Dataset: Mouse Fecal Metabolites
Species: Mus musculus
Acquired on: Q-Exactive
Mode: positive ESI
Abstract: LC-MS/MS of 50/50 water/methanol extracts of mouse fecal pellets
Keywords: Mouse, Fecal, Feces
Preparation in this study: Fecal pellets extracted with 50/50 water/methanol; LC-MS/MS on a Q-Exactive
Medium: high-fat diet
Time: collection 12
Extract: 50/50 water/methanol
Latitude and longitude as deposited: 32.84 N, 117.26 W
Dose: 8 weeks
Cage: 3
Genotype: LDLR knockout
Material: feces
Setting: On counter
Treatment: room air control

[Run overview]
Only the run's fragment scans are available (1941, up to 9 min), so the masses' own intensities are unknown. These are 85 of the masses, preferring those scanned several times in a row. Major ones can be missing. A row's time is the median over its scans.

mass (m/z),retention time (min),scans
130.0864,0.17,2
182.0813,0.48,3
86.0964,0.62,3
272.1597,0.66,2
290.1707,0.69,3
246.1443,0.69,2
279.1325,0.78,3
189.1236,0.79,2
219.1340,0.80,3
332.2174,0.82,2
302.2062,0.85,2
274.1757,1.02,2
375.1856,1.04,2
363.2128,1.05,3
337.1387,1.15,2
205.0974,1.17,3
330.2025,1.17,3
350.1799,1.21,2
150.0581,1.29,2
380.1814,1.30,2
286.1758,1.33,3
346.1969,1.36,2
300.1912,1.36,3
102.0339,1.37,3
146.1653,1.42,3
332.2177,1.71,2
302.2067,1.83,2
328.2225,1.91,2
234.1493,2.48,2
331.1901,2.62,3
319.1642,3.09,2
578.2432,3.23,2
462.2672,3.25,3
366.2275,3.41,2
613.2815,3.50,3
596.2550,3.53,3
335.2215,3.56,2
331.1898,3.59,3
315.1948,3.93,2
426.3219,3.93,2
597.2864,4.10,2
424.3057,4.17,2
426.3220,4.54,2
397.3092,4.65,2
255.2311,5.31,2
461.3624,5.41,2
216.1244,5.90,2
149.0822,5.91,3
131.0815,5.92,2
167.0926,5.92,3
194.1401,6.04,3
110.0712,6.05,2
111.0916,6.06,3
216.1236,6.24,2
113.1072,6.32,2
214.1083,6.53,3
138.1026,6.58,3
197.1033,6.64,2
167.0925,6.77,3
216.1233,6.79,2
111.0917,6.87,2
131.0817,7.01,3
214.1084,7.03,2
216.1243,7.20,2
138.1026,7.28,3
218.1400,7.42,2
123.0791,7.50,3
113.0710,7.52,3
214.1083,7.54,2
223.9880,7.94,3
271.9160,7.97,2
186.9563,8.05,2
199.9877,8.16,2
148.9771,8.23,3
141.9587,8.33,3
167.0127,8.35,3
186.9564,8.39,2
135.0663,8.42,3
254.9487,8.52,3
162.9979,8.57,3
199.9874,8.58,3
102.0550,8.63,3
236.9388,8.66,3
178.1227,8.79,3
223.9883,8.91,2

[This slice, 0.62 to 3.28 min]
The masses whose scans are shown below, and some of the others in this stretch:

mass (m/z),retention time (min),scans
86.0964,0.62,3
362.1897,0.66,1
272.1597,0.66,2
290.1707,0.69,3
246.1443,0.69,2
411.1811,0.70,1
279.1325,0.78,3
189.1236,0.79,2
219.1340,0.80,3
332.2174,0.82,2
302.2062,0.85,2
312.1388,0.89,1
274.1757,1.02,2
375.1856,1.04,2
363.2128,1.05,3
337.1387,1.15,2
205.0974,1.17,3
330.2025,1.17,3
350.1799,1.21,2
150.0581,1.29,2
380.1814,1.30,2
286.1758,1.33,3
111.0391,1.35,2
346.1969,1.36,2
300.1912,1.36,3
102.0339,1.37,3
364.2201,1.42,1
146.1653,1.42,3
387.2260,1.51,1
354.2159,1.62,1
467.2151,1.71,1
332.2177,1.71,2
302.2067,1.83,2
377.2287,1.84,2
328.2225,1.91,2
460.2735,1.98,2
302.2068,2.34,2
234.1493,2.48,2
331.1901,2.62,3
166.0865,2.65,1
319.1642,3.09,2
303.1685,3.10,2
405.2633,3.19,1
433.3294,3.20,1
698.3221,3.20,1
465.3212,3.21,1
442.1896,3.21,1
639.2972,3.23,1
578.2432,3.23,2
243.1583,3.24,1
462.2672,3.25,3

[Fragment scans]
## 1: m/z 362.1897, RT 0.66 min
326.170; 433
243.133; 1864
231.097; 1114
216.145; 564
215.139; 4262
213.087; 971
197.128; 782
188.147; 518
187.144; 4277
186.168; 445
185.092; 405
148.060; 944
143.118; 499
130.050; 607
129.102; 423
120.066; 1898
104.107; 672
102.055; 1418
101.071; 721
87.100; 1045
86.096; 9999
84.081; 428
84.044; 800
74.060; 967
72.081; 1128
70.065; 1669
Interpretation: Likely formula C15H27N3O7 ([M+H]+, ion C15H28N3O7+). Estimated probability 0.99. Likely class: Polypeptides.
Peak formulas, by exact mass: 70.065 C4H8N+; 72.081 C4H10N+; 74.060 C3H8NO+; 84.044 C4H6NO+; 84.081 C5H10N+; 86.096 C5H12N+; 101.071 C4H9N2O+; 102.055 C4H8NO2+; 104.107 C5H14NO+; 120.066 C4H10NO3+; 129.102 C6H13N2O+; 130.050 C5H8NO3+; 143.118 C7H15N2O+; 148.060 C5H10NO4+; 185.092 C8H13N2O3+; 187.144 C9H19N2O2+; 197.128 C10H17N2O2+; 213.087 C9H13N2O4+; 215.139 C10H19N2O3+; 231.097 C9H15N2O5+; 243.133 C11H19N2O4+; 326.170 C15H24N3O5+ (loss of 2 H2O)
Ranked candidates for C15H27N3O7 [M+H]+: 0.09 Leu-Glu-Thr, CC(C)CC(N)C(=O)NC(CCC(=O)O)C(=O)NC(C(=O)O)C(C)O; 0.05 Ile-Glu-Thr, CCC(C)C(N)C(=O)NC(CCC(=O)O)C(=O)NC(C(=O)O)C(C)O; 0.04 Leu-Thr-Glu, CC(C)CC(N)C(=O)NC(C(=O)NC(CCC(=O)O)C(=O)O)C(C)O; 0.82 not listed

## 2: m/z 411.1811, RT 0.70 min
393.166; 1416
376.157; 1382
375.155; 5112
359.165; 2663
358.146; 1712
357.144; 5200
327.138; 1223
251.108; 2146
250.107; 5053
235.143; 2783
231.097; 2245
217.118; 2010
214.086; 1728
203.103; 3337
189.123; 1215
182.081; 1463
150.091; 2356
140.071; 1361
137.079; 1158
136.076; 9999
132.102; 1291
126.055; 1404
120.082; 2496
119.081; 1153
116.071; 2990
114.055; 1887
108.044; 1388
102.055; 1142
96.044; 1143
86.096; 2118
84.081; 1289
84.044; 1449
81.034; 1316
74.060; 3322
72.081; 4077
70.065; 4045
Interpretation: Small ions: 116.071 C5H10NO2+, 114.055 C5H8NO2+, 102.055 C4H8NO2+, 86.096 C5H12N+, 84.081 C5H10N+, 84.044 C4H6NO+, 74.060 C3H8NO+, 72.081 C4H10N+, 70.065 C4H8N+. Commonly read as 86.096 (leucine or isoleucine immonium), 70.065 (proline immonium), though other structures fit.

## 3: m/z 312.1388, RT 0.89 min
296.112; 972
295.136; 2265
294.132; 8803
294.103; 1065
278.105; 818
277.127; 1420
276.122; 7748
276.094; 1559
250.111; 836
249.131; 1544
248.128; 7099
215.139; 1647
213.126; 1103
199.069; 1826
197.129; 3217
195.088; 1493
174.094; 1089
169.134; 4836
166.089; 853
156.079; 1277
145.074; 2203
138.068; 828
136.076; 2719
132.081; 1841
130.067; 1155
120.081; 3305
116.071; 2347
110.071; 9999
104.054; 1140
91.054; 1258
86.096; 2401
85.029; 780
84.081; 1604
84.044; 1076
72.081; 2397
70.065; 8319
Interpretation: Small ions: 132.081 C9H10N+, 120.081 C8H10N+, 116.071 C5H10NO2+, 91.054 C7H7+, 86.096 C5H12N+, 85.029 C4H5O2+, 84.081 C5H10N+, 84.044 C4H6NO+, 72.081 C4H10N+, 70.065 C4H8N+. Commonly read as 120.081 (phenylalanine immonium), 86.096 (leucine or isoleucine immonium), 84.081 (lysine or pipecolate immonium), though other structures fit.

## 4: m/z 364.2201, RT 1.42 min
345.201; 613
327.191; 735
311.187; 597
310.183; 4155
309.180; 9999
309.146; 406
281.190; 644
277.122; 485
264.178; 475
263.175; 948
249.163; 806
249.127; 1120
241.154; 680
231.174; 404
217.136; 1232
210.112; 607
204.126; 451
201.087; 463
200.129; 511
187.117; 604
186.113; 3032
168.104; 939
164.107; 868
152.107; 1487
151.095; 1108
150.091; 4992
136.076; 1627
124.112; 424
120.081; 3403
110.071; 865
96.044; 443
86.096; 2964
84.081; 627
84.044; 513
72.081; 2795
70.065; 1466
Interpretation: Small ions: 120.081 C8H10N+, 86.096 C5H12N+, 84.081 C5H10N+, 84.044 C4H6NO+, 72.081 C4H10N+, 70.065 C4H8N+. Commonly read as 120.081 (phenylalanine immonium), 86.096 (leucine or isoleucine immonium), though other structures fit.

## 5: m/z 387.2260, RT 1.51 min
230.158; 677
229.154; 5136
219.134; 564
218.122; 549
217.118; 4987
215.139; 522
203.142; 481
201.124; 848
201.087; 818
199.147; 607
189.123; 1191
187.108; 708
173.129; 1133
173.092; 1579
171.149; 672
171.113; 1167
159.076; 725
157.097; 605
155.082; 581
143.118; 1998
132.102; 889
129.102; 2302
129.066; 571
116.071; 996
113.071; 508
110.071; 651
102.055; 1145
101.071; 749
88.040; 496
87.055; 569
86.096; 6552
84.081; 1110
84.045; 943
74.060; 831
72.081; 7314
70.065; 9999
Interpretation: Small ions: 116.071 C5H10NO2+, 113.071 C5H9N2O+, 102.055 C4H8NO2+, 101.071 C4H9N2O+, 87.055 C3H7N2O+, 86.096 C5H12N+, 84.081 C5H10N+, 84.045 C4H6NO+, 74.060 C3H8NO+, 72.081 C4H10N+, 70.065 C4H8N+. Commonly read as 86.096 (leucine or isoleucine immonium), 70.065 (proline immonium), though other structures fit. Ranked ion formulas (unconfirmed): C22H31N2O4+ 0.14.

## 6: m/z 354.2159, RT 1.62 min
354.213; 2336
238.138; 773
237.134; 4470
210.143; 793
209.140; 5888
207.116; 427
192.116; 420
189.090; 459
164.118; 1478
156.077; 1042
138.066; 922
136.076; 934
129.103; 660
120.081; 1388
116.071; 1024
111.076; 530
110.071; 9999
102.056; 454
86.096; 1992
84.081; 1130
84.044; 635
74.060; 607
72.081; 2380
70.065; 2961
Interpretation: Likely formula C16H27N5O4 ([M+H]+, ion C16H28N5O4+). Estimated probability 0.99.
Peak formulas, by exact mass: 70.065 C4H8N+; 72.081 C4H10N+; 74.060 C3H8NO+; 84.044 C4H6NO+; 84.081 C5H10N+; 86.096 C5H12N+; 102.056 C4H8NO2+; 110.071 C5H8N3+; 116.071 C5H10NO2+; 120.081 C8H10N+; 129.103 C6H13N2O+; 136.076 C8H10NO+; 138.066 C6H8N3O+; 156.077 C6H10N3O2+; 164.118 C9H14N3+; 209.140 C10H17N4O+; 237.134 C11H17N4O2+; 354.213 C16H28N5O4+ (precursor)

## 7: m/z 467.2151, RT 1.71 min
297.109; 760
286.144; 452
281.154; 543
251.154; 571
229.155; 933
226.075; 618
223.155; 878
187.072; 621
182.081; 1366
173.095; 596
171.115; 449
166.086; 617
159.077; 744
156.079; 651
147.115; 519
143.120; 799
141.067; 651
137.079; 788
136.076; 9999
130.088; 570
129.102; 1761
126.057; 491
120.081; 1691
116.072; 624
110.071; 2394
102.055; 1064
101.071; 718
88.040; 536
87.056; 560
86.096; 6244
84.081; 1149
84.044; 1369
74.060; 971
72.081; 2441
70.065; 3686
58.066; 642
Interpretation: Small ions: 120.081 C8H10N+, 102.055 C4H8NO2+, 101.071 C4H9N2O+, 88.040 C3H6NO2+, 87.056 C3H7N2O+, 86.096 C5H12N+, 84.081 C5H10N+, 84.044 C4H6NO+, 74.060 C3H8NO+, 72.081 C4H10N+, 70.065 C4H8N+, 58.066 C3H8N+. Commonly read as 120.081 (phenylalanine immonium), 86.096 (leucine or isoleucine immonium), 70.065 (proline immonium), though other structures fit.

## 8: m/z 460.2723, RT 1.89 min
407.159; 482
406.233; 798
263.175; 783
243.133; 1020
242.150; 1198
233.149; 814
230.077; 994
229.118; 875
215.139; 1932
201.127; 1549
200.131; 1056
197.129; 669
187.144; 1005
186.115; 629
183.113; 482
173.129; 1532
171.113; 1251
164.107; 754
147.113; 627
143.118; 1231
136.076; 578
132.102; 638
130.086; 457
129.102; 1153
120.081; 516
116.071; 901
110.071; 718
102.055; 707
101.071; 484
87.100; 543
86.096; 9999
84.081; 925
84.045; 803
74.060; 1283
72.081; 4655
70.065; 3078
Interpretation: Likely formula C20H37N5O7 ([M+H]+, ion C20H38N5O7+). This scan alone may not settle the call. Estimated probability 0.88.
Peak formulas, by exact mass: 70.065 C4H8N+; 72.081 C4H10N+; 74.060 C3H8NO+; 84.045 C4H6NO+; 84.081 C5H10N+; 86.096 C5H12N+; 101.071 C4H9N2O+; 102.055 C4H8NO2+; 110.071 C5H8N3+; 116.071 C5H10NO2+; 120.081 C8H10N+; 129.102 C6H13N2O+; 130.086 C6H12NO2+; 132.102 C6H14NO2+; 136.076 C8H10NO+; 143.118 C7H15N2O+; 147.113 C6H15N2O2+; 164.107 C10H14NO+; 171.113 C8H15N2O2+; 173.129 C8H17N2O2+; 183.113 C9H15N2O2+; 187.144 C9H19N2O2+; 197.129 C10H17N2O2+; 200.131 C13H16N2+•; 201.127 C14H17O+; 215.139 C10H19N2O3+; 229.118 C10H17N2O4+; 230.077 C8H12N3O5+; 233.149 C10H21N2O4+; 242.150 C11H20N3O3+; 243.133 C11H19N2O4+; 263.175 C15H23N2O2+

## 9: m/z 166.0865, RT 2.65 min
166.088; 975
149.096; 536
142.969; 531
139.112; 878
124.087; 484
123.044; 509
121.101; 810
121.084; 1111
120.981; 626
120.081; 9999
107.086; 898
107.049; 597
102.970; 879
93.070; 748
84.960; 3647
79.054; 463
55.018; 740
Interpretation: [M+H]+ of C9H11NO2, probably Phenylalanine, NC(Cc1ccccc1)C(=O)O. Estimated probability 0.80.
Peak formulas, by exact mass: 55.018 C3H3O+; 79.054 C6H7+ (piece *c1ccccc1); 93.070 C7H9+ (piece *Cc1ccccc1); 107.049 C7H7O+ (loss of C2H5NO); 107.086 C8H11+ (loss of CHNO2); 120.081 C8H10N+ phenylalanine immonium; 123.044 C7H7O2+ (loss of C2H5N)
Ranked candidates for C9H11NO2 [M+H]+: 0.80 Phenylalanine, NC(Cc1ccccc1)C(=O)O; 0.20 not listed

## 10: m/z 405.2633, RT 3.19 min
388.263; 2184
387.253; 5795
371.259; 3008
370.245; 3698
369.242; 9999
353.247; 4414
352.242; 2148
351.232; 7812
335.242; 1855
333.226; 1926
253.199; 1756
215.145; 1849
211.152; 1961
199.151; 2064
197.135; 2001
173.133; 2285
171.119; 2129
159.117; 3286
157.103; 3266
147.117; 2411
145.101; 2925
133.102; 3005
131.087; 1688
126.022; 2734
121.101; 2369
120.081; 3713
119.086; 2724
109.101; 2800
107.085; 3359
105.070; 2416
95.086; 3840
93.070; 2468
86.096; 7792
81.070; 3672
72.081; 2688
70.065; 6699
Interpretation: Precursor loses H2O to 387.253, 2 H2O to 369.242, 3 H2O to 351.232. Small ions: 173.133 C13H17+, 159.117 C12H15+, 147.117 C11H15+, 145.101 C11H13+, 133.102 C10H13+, 121.101 C9H13+, 120.081 C8H10N+, 119.086 C9H11+, 109.101 C8H13+, 107.085 C8H11+, 105.070 C8H9+, 95.086 C7H11+, 93.070 C7H9+, 86.096 C5H12N+, 81.070 C6H9+, 72.081 C4H10N+, 70.065 C4H8N+. Commonly read as 120.081 (phenylalanine immonium), 86.096 (leucine or isoleucine immonium), 70.065 (proline immonium), though other structures fit.

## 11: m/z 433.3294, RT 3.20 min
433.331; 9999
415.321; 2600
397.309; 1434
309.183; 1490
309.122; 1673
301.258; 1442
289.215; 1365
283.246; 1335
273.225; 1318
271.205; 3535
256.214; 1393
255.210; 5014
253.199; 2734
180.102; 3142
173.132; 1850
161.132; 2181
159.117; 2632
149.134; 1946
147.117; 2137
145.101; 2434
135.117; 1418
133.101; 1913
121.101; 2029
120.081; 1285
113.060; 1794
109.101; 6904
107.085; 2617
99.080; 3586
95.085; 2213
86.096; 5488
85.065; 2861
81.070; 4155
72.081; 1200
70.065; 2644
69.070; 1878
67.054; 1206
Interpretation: Precursor loses H2O to 415.321, 2 H2O to 397.309. Small ions: 173.132 C13H17+, 161.132 C12H17+, 159.117 C12H15+, 147.117 C11H15+, 145.101 C11H13+, 135.117 C10H15+, 133.101 C10H13+, 121.101 C9H13+, 120.081 C8H10N+, 109.101 C8H13+, 107.085 C8H11+, 95.085 C7H11+, 86.096 C5H12N+, 81.070 C6H9+, 72.081 C4H10N+, 70.065 C4H8N+, 69.070 C5H9+, 67.054 C5H7+. Commonly read as 120.081 (phenylalanine immonium), 86.096 (leucine or isoleucine immonium), 70.065 (proline immonium), though other structures fit. Ranked ion formulas (unconfirmed): C22H45N2O6+ 0.10.

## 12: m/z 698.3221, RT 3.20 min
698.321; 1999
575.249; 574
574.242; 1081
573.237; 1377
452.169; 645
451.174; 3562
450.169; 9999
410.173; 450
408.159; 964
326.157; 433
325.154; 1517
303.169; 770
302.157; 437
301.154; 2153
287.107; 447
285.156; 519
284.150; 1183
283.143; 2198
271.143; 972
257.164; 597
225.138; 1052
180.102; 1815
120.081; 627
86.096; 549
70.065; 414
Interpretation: Likely formula C35H47N5O8S ([M+H]+, ion C35H48N5O8S+). Estimated probability 0.85.
Peak formulas, by exact mass: 70.065 C4H8N+; 86.096 C5H12N+; 120.081 C8H10N+; 180.102 C10H14NO2+; 257.164 C16H21N2O+; 408.159 C19H26N3O5S+; 452.169 C25H26NO7+; 573.237 C28H37N4O7S+; 574.242 C33H36NO8+; 698.321 C35H48N5O8S+ (precursor)

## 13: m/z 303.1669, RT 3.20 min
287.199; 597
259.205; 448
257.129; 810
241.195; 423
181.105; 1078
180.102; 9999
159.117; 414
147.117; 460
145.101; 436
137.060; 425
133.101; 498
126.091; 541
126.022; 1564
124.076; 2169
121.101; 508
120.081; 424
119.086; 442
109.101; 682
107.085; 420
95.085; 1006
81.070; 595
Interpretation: Likely formula C17H22N2O3 ([M+H]+, ion C17H23N2O3+). Estimated probability 0.71.
Peak formulas, by exact mass: 81.070 C6H9+; 95.085 C7H11+; 107.085 C8H11+; 109.101 C8H13+; 119.086 C9H11+; 120.081 C8H10N+; 121.101 C9H13+; 124.076 C7H10NO+; 126.091 C7H12NO+; 133.101 C10H13+; 137.060 C8H9O2+; 145.101 C11H13+; 147.117 C11H15+; 159.117 C12H15+; 180.102 C10H14NO2+; 257.129 C15H17N2O2+ (loss of C2H6O)

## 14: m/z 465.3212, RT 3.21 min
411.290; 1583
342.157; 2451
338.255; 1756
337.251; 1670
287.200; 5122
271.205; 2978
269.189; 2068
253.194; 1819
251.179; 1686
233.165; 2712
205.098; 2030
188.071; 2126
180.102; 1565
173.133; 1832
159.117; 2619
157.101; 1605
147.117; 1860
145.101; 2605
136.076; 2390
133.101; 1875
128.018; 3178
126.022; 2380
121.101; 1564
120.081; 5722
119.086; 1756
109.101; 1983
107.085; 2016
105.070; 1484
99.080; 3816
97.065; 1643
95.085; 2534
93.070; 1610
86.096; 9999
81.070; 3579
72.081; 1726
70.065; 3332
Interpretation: Precursor loses 3 H2O to 411.290. Small ions: 173.133 C13H17+, 159.117 C12H15+, 157.101 C12H13+, 147.117 C11H15+, 145.101 C11H13+, 133.101 C10H13+, 121.101 C9H13+, 120.081 C8H10N+, 119.086 C9H11+, 109.101 C8H13+, 107.085 C8H11+, 105.070 C8H9+, 95.085 C7H11+, 93.070 C7H9+, 86.096 C5H12N+, 81.070 C6H9+, 72.081 C4H10N+, 70.065 C4H8N+. Commonly read as 120.081 (phenylalanine immonium), 86.096 (leucine or isoleucine immonium), 70.065 (proline immonium), though other structures fit.

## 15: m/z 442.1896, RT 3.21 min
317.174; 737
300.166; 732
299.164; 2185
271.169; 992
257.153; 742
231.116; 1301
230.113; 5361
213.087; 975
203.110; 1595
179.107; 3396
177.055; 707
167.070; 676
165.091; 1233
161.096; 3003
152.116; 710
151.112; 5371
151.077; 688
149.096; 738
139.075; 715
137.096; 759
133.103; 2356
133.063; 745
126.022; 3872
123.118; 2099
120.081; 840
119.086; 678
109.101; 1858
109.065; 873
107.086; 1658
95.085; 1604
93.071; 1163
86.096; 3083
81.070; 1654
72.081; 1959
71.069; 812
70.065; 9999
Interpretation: Small ions: 120.081 C8H10N+, 119.086 C9H11+, 109.101 C8H13+, 107.086 C8H11+, 95.085 C7H11+, 93.071 C7H9+, 86.096 C5H12N+, 81.070 C6H9+, 72.081 C4H10N+, 70.065 C4H8N+. Commonly read as 86.096 (leucine or isoleucine immonium), 70.065 (proline immonium), though other structures fit. Ranked ion formulas (unconfirmed): C21H32NO7S+ 0.36.

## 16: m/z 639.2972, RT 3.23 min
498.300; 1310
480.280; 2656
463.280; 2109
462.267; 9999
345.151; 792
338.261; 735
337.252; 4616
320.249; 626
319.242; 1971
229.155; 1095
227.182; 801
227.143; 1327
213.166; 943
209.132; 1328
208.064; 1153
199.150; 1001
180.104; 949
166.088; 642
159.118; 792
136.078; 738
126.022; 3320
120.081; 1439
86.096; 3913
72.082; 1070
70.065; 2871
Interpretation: Tentative composition C28H51N2O10S2+. Estimated probability 0.59.
Peak formulas, by exact mass: 70.065 C4H8N+; 72.082 C4H10N+; 86.096 C5H12N+; 120.081 C8H10N+; 126.022 C2H8NO3S+; 180.104 C7H18NO2S+; 199.150 C12H23S+; 208.064 C7H14NO4S+; 213.166 C13H25S+; 227.143 C16H19O+; 227.182 C14H27S+; 229.155 C11H21N2O3+
Ranked candidates for C28H50N2O10S2 [M+H]+: 0.10 CC(CCC(=O)NCCS(=O)(=O)O)C1CCC2C3C(O)CC4CC(OS(=O)(=O)OCCN)CCC4(C)C3CC(O)C12C (in silico); 0.90 not listed

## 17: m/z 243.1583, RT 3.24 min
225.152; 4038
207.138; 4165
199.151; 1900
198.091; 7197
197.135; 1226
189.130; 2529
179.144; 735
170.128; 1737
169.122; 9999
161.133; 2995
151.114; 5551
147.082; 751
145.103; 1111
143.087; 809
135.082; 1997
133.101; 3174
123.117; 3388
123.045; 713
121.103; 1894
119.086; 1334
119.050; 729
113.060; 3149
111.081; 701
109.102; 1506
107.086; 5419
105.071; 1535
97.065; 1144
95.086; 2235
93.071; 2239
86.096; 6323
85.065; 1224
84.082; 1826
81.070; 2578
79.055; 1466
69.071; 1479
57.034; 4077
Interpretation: Precursor loses 2 H2O to 207.138. Small ions: 123.117 C9H15+, 111.081 C7H11O+, 109.102 C8H13+, 107.086 C8H11+, 97.065 C6H9O+, 95.086 C7H11+, 93.071 C7H9+, 86.096 C5H12N+, 85.065 C5H9O+, 84.082 C5H10N+, 81.070 C6H9+, 79.055 C6H7+, 69.071 C5H9+, 57.034 C3H5O+. Commonly read as 86.096 (leucine or isoleucine immonium), 84.082 (lysine or pipecolate immonium), though other structures fit.

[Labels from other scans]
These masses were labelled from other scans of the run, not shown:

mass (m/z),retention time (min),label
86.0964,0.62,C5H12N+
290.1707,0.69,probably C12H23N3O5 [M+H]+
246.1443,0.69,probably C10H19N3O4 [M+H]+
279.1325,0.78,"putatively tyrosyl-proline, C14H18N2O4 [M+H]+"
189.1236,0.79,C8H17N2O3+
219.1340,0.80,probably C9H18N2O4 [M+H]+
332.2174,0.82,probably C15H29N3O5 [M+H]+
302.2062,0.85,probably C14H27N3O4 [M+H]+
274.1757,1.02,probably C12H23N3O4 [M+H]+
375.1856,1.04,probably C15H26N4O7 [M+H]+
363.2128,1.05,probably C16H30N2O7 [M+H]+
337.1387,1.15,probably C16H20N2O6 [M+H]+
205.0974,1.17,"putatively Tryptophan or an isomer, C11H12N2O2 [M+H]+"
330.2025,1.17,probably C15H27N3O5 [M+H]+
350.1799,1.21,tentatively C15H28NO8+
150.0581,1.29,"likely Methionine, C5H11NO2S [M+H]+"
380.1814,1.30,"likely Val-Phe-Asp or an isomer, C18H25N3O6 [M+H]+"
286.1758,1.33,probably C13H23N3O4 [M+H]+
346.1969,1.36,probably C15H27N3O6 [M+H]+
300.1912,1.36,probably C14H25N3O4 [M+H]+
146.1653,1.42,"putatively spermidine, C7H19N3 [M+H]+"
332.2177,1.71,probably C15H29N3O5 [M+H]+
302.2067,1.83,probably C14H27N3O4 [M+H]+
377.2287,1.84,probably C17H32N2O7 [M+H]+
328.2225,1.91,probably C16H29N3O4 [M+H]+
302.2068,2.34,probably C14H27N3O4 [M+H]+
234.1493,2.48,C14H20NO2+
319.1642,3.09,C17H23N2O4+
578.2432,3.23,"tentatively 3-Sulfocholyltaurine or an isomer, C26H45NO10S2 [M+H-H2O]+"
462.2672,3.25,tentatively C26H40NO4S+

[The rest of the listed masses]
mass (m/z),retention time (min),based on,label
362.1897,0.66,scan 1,probably C15H27N3O7 [M+H]+
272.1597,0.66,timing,probably [M+H-H2O]+ of the molecule that gives 290.1707 (C12H23N3O5)
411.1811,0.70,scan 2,unlabelled
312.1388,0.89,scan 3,unlabelled
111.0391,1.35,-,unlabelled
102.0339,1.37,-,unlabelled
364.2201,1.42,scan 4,unlabelled
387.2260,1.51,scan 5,unlabelled
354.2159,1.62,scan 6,probably C16H27N5O4 [M+H]+
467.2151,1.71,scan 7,unlabelled
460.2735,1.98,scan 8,probably C20H37N5O7 [M+H]+
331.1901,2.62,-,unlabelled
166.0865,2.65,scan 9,"likely Phenylalanine, C9H11NO2 [M+H]+"
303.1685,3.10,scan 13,probably C17H22N2O3 [M+H]+
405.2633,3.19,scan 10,unlabelled
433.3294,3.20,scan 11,unlabelled
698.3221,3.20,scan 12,probably C35H47N5O8S [M+H]+
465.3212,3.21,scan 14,unlabelled
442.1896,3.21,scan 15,unlabelled
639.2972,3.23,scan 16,tentatively C28H51N2O10S2+
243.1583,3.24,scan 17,unlabelled

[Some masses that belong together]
- At 0.69 min, 2 masses probably come from one molecule, C12H23N3O5: 290.1707 [M+H]+ and 272.1597 [M+H-H2O]+.